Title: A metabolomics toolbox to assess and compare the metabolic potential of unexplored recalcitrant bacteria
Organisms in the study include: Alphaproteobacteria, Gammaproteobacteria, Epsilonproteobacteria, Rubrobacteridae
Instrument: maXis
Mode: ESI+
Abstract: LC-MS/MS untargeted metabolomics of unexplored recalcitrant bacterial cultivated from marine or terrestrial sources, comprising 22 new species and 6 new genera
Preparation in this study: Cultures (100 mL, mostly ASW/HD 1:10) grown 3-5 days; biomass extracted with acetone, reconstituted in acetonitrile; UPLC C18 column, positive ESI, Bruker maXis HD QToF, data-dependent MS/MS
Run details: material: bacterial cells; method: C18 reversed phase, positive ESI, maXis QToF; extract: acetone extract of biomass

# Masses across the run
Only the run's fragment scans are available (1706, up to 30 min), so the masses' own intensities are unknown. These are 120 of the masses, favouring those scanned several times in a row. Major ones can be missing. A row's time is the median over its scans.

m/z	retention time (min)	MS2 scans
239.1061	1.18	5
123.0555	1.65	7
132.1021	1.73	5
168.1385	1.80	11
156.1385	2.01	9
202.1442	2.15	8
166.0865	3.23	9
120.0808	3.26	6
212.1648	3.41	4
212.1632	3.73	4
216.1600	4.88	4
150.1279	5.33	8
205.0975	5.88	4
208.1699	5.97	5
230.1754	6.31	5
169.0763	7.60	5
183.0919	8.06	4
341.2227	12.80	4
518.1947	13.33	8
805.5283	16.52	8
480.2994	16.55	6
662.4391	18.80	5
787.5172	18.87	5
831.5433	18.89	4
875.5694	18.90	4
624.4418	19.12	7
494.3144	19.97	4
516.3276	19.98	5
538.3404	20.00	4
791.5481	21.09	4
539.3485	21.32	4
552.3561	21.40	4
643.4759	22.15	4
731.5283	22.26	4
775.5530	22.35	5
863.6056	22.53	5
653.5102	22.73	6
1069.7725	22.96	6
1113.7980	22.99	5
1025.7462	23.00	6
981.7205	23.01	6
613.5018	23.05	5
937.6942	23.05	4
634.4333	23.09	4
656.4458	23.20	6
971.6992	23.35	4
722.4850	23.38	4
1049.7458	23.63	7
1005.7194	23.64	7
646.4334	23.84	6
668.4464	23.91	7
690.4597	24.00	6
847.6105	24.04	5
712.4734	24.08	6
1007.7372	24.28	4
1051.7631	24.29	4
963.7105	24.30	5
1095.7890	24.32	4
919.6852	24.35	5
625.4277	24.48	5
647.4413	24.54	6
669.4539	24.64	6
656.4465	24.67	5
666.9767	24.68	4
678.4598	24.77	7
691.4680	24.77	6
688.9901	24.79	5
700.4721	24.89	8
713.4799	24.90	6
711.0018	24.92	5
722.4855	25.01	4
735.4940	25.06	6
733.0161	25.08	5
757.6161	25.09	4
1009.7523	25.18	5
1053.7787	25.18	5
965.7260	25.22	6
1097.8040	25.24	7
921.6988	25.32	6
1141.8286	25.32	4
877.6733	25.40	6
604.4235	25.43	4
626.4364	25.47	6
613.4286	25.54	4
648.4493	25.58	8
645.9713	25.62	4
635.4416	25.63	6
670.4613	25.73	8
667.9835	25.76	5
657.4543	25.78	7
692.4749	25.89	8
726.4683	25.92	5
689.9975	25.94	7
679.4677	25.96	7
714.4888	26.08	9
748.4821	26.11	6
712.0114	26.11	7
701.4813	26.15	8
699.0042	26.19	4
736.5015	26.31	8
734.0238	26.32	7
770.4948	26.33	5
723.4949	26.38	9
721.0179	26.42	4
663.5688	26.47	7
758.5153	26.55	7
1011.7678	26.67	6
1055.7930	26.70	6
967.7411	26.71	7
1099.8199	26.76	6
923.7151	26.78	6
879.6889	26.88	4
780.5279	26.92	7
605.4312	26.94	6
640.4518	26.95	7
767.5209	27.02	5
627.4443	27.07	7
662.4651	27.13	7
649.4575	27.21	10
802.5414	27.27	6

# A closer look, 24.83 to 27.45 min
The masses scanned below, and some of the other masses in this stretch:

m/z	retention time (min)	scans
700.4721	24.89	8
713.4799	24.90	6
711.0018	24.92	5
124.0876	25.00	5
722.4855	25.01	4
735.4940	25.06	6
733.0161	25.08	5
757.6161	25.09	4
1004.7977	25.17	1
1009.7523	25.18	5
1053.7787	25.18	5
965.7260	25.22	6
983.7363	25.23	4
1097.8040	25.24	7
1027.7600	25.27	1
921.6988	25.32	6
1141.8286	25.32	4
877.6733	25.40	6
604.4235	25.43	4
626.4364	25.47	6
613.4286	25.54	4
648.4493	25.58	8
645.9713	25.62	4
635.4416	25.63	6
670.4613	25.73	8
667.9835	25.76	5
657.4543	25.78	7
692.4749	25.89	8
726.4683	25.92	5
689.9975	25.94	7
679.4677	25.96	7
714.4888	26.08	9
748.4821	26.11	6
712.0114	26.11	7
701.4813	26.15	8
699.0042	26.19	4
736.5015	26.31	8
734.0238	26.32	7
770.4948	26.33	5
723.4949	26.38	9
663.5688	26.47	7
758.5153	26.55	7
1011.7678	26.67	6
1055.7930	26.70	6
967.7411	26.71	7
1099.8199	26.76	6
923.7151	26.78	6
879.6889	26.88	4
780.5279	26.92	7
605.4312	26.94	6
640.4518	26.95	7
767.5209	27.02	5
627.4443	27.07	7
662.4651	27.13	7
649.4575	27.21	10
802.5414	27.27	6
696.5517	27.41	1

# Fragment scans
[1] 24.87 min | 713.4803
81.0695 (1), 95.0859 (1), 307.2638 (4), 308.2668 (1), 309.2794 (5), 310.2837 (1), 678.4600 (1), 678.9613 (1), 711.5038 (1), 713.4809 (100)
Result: Low-mass fragments fit 95.0859 C7H11+, 81.0695 C6H9+. Formula: undetermined. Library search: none.

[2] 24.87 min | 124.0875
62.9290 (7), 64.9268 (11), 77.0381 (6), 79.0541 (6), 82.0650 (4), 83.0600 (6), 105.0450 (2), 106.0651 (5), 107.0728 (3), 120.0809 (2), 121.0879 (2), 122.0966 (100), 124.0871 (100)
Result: Tentative composition C6H10N3+.

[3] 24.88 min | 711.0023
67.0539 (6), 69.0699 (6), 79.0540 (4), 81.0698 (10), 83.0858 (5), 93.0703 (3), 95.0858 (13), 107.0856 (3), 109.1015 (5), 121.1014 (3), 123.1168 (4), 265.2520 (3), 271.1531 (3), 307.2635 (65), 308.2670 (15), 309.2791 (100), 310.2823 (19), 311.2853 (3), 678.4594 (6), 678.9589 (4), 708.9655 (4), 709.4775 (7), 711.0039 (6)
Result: Low-mass fragments fit 109.1015 C8H13+, 95.0858 C7H11+, 83.0858 C6H11+, 81.0698 C6H9+, 69.0699 C5H9+, 67.0539 C5H7+. Formula: undetermined. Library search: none.

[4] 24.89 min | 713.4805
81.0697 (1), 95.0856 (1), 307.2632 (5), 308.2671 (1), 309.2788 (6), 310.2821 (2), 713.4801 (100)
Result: Low-mass fragments fit 95.0856 C7H11+, 81.0697 C6H9+. Formula: undetermined. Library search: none.

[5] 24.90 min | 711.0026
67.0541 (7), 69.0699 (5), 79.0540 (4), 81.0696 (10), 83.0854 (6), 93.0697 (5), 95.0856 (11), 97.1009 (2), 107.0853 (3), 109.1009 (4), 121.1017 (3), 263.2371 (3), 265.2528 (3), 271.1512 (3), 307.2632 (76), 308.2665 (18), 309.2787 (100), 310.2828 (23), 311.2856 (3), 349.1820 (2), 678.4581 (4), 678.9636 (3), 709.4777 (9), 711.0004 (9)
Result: Low-mass fragments fit 95.0856 C7H11+, 83.0854 C6H11+, 81.0696 C6H9+, 69.0699 C5H9+, 67.0541 C5H7+. Formula: undetermined. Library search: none.

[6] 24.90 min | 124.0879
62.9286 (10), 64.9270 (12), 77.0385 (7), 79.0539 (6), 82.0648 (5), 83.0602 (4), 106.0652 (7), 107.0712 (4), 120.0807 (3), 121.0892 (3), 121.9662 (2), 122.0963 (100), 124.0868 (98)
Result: Tentative composition C6H10N3+.

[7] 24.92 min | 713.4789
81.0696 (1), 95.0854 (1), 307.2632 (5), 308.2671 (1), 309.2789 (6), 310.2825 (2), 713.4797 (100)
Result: Low-mass fragments fit 95.0854 C7H11+, 81.0696 C6H9+. Formula: undetermined. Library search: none.

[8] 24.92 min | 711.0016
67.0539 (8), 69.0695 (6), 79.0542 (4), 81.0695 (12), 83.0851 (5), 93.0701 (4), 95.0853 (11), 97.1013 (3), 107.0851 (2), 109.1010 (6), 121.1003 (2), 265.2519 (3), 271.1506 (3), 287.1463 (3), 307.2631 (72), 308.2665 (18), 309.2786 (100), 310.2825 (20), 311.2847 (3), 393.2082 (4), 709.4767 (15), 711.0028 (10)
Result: Low-mass fragments fit 109.1010 C8H13+, 95.0853 C7H11+, 81.0695 C6H9+, 69.0695 C5H9+, 67.0539 C5H7+. Formula: undetermined. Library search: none.

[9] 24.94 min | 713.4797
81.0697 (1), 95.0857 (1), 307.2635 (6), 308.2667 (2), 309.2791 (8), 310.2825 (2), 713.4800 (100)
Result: Low-mass fragments fit 95.0857 C7H11+, 81.0697 C6H9+. Formula: undetermined. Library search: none.

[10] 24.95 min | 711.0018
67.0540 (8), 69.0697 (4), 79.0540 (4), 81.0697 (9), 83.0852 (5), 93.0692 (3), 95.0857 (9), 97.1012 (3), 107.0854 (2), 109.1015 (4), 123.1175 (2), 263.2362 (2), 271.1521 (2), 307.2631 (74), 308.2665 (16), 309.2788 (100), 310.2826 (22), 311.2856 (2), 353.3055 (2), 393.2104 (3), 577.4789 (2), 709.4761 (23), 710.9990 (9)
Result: Low-mass fragments fit 95.0857 C7H11+, 81.0697 C6H9+, 67.0540 C5H7+. Formula: undetermined. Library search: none.

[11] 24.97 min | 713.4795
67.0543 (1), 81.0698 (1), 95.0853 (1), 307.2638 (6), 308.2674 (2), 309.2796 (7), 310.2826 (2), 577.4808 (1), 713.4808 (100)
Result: Low-mass fragments fit 95.0853 C7H11+, 81.0698 C6H9+, 67.0543 C5H7+. Formula: undetermined. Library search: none.

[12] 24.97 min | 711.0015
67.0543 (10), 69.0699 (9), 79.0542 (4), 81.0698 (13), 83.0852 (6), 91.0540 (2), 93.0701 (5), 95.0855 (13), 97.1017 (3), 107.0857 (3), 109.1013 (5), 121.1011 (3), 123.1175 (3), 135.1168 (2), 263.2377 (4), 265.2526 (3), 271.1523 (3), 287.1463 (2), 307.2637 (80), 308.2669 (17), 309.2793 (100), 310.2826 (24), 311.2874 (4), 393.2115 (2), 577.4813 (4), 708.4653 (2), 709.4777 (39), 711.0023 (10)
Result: Low-mass fragments fit 109.1013 C8H13+, 95.0855 C7H11+, 83.0852 C6H11+, 81.0698 C6H9+, 69.0699 C5H9+, 67.0543 C5H7+. Formula: undetermined. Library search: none.

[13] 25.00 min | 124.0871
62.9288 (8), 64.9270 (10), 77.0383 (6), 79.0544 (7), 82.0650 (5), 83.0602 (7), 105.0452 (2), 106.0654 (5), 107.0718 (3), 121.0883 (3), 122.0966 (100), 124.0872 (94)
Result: Tentative composition C6H10N3+.

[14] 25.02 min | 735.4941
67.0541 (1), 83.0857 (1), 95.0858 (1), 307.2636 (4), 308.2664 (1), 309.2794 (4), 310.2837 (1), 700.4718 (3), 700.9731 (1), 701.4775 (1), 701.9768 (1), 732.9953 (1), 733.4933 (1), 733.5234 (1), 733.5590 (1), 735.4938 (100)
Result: Low-mass fragments fit 95.0858 C7H11+, 83.0857 C6H11+, 67.0541 C5H7+. Formula: undetermined. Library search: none.

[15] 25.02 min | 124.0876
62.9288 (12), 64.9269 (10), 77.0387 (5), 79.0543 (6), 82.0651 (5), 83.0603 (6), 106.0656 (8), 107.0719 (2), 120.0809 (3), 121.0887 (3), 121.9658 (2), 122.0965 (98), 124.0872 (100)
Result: Tentative composition C6H10N3+.

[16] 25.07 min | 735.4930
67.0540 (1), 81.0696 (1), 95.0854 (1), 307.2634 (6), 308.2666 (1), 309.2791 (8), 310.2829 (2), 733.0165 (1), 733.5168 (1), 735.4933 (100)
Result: Low-mass fragments fit 95.0854 C7H11+, 81.0696 C6H9+, 67.0540 C5H7+. Formula: undetermined. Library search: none.

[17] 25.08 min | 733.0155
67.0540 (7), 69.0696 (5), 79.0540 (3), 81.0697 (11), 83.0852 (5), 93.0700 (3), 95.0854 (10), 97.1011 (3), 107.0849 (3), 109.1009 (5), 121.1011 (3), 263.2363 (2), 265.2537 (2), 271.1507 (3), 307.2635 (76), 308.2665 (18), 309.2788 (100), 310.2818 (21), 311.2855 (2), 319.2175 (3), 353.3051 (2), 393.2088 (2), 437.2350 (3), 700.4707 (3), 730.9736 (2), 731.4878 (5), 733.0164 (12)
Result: Low-mass fragments fit 109.1009 C8H13+, 95.0854 C7H11+, 81.0697 C6H9+, 69.0696 C5H9+, 67.0540 C5H7+. Formula: undetermined. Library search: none.

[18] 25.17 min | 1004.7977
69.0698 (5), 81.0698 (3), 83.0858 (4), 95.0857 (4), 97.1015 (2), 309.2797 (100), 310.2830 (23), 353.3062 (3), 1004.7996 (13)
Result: Likely formula C56H106O13 ([M+NH4]+, ion C56H110NO13+). (p = 0.76).
Annotated peaks:
  69.0698 C5H9+
  95.0857 C7H11+
  309.2797 C20H37O2+
  1004.7996 C56H110NO13+ precursor
Structure candidates for C56H106O13 [M+NH4]+, most likely first:
  CCCCCCCCC=CCCCCCCCC(=O)OCCOCCOCCOCCOCCOCCOCCOCCOCCOCCOC(=O)CCCCCCCC=CCCCCCCCC (in silico), p=14%
  none of these, p=86%

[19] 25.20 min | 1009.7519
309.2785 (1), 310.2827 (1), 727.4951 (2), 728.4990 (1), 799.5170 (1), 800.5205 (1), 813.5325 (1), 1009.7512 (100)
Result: Comes out with scan 18, and together they fit one molecule, C56H106O13, as [M+NH4]+ there and [M+Na]+ here. So this ion is probably C56H106NaO13+.
Annotated peaks:
  727.4951 C38H72NaO11+
  799.5170 C41H76NaO13+
  813.5325 C42H78NaO13+
  1009.7512 C56H106NaO13+ precursor
Structure candidates for C56H106O13 [M+Na]+, most likely first:
  CCCCCCCCC=CCCCCCCCC(=O)OCCOCCOCCOCCOCCOCCOCCOCCOCCOCCOC(=O)CCCCCCCC=CCCCCCCCC (in silico), p=13%
  none of these, p=87%

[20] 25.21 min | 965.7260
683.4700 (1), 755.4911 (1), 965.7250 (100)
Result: [M+Na]+ of C54H102O12; a weak lead is CCCCCCCCC=CCCCCCCCC(=O)OCCOCCOCCOCCOCCOCCOCCOCCOCCOC(=O)CCCCCCCC=CCCCCCCCC or something close to it. This scan alone may not settle the call. (p = 0.67).
Annotated peaks:
  755.4911 C39H72NaO12+
  965.7250 C54H102NaO12+ precursor

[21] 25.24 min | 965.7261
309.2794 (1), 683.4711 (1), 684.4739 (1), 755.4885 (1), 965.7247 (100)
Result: [M+Na]+ of C54H102O12; probably CCCCCCCCC=CCCCCCCCC(=O)OCCOCCOCCOCCOCCOCCOCCOCCOCCOC(=O)CCCCCCCC=CCCCCCCCC or a near isomer. (p = 0.70).
Annotated peaks:
  309.2794 C20H37O2+
  755.4885 C39H72NaO12+
  965.7247 C54H102NaO12+ precursor

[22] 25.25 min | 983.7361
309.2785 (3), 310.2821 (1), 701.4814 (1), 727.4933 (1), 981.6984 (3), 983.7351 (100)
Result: Tentative composition C54H104NaO13+. This ion alone may not settle the call. (p = 0.63).
Annotated peaks:
  727.4933 C38H72NaO11+
  983.7351 C54H104NaO13+ precursor

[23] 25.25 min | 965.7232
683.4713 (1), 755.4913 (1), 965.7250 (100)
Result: [M+Na]+ of C54H102O12; a weak lead is CCCCCCCCC=CCCCCCCCC(=O)OCCOCCOCCOCCOCCOCCOCCOCCOCCOC(=O)CCCCCCCC=CCCCCCCCC or something close to it. This scan alone may not settle the call. (p = 0.67).
Annotated peaks:
  755.4913 C39H72NaO12+
  965.7250 C54H102NaO12+ precursor

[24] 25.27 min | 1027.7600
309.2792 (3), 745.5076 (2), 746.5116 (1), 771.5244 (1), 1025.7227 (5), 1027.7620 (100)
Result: Tentative composition C56H108NaO14+. This ion alone may not settle the call. (p = 0.52).
Annotated peaks:
  309.2792 C20H37O2+
  771.5244 C40H76NaO12+
  1027.7620 C56H108NaO14+ precursor

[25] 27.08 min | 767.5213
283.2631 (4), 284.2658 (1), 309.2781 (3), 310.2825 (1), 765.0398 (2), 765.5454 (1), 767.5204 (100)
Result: [M+Na]+ of C41H77O9P; a weak lead is CCCCCCCCC=CCCCCCCCC(=O)OCC(COP(=O)(O)OCCO)OC(=O)CCCCCCCC=CCCCCCCCC or something close to it. This scan alone may not settle the call. (p = 0.63).
Annotated peaks:
  283.2631 C18H35O2+
  767.5204 C41H77NaO9P+ precursor

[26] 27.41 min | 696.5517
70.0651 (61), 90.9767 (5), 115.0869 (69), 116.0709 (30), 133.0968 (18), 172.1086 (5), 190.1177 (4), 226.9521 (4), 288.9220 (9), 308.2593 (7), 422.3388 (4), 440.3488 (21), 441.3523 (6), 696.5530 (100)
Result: Low-mass fragments fit 133.0968 C5H13N2O2+, 116.0709 C5H10NO2+, 115.0869 C5H11N2O+, 70.0651 C4H8N+. Formula: undetermined. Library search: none.

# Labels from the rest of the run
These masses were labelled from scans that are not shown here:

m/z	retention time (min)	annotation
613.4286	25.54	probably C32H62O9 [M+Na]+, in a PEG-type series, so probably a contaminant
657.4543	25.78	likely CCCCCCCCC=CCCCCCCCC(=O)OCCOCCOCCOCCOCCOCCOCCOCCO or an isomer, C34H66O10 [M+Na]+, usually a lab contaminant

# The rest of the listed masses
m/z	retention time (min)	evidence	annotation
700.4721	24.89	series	likely a PEG-type polymer or detergent, one of a series with steps of C2H4O
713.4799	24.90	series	likely a PEG-type polymer or detergent, one of a series with steps of C2H4O
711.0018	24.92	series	likely a PEG-type polymer or detergent, one of a series with steps of C2H4O
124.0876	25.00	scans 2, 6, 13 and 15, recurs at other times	tentatively C6H10N3+ (perhaps background, or a peak's tail)
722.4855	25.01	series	likely a PEG-type polymer or detergent, one of a series with steps of C2H4O
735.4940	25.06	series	likely a PEG-type polymer or detergent, one of a series with steps of C2H4O
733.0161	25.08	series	likely a PEG-type polymer or detergent, one of a series with steps of C2H4O
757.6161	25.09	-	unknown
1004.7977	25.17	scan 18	probably C56H106O13 [M+NH4]+
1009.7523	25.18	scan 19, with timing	probably [M+Na]+ of the molecule that gives 1004.7977 (C56H106O13)
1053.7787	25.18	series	likely a PEG-type polymer or detergent, one of a series with steps of C2H4O
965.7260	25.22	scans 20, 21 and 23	likely CCCCCCCCC=CCCCCCCCC(=O)OCCOCCOCCOCCOCCOCCOCCOCCOCCOC(=O)CCCCCCCC=CCCCCCCCC or an isomer, C54H102O12 [M+Na]+, usually a lab contaminant
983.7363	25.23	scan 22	tentatively C54H104NaO13+
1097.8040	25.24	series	likely a PEG-type polymer or detergent, one of a series with steps of C2H4O
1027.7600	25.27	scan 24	tentatively C56H108NaO14+
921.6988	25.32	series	likely a PEG-type polymer or detergent, one of a series with steps of C2H4O
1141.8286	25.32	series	likely a PEG-type polymer or detergent, one of a series with steps of C2H4O
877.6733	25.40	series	likely a PEG-type polymer or detergent, one of a series with steps of C2H4O
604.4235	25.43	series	likely a PEG-type polymer or detergent, one of a series with steps of C2H4O
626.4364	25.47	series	likely a PEG-type polymer or detergent, one of a series with steps of C2H4O
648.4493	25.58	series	likely a PEG-type polymer or detergent, one of a series with steps of C2H4O
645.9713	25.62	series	likely a PEG-type polymer or detergent, one of a series with steps of C2H4O
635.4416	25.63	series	likely a PEG-type polymer or detergent, one of a series with steps of C2H4O
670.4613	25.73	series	likely a PEG-type polymer or detergent, one of a series with steps of C2H4O
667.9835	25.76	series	likely a PEG-type polymer or detergent, one of a series with steps of C2H4O
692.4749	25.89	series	likely a PEG-type polymer or detergent, one of a series with steps of C2H4O
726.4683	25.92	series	likely a PEG-type polymer or detergent, one of a series with steps of C2H4O
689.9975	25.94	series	likely a PEG-type polymer or detergent, one of a series with steps of C2H4O
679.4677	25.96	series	likely a PEG-type polymer or detergent, one of a series with steps of C2H4O
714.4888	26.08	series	likely a PEG-type polymer or detergent, one of a series with steps of C2H4O
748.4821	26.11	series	likely a PEG-type polymer or detergent, one of a series with steps of C2H4O
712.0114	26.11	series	likely a PEG-type polymer or detergent, one of a series with steps of C2H4O
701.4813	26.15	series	likely a PEG-type polymer or detergent, one of a series with steps of C2H4O
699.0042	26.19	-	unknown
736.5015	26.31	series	likely a PEG-type polymer or detergent, one of a series with steps of C2H4O
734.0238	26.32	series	likely a PEG-type polymer or detergent, one of a series with steps of C2H4O
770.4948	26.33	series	likely a PEG-type polymer or detergent, one of a series with steps of C2H4O
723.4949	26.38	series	likely a PEG-type polymer or detergent, one of a series with steps of C2H4O
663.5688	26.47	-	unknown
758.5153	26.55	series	likely a PEG-type polymer or detergent, one of a series with steps of C2H4O
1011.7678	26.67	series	likely a PEG-type polymer or detergent, one of a series with steps of C2H4O
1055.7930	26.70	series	likely a PEG-type polymer or detergent, one of a series with steps of C2H4O
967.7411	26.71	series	likely a PEG-type polymer or detergent, one of a series with steps of C2H4O
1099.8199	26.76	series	likely a PEG-type polymer or detergent, one of a series with steps of C2H4O
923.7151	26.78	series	likely a PEG-type polymer or detergent, one of a series with steps of C2H4O
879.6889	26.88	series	likely a PEG-type polymer or detergent, one of a series with steps of C2H4O
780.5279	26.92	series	likely a PEG-type polymer or detergent, one of a series with steps of C2H4O
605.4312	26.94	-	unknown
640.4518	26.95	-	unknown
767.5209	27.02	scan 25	tentatively CCCCCCCCC=CCCCCCCCC(=O)OCC(COP(=O)(O)OCCO)OC(=O)CCCCCCCC=CCCCCCCCC or an isomer, C41H77O9P [M+Na]+, though it lies in a PEG-type series
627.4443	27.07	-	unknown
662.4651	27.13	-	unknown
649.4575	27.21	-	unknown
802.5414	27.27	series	likely a PEG-type polymer or detergent, one of a series with steps of C2H4O
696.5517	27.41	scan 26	unknown

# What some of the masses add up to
- At 25.17 min, 2 masses probably come from one molecule, C56H106O13: 1004.7977 [M+NH4]+ and 1009.7523 [M+Na]+.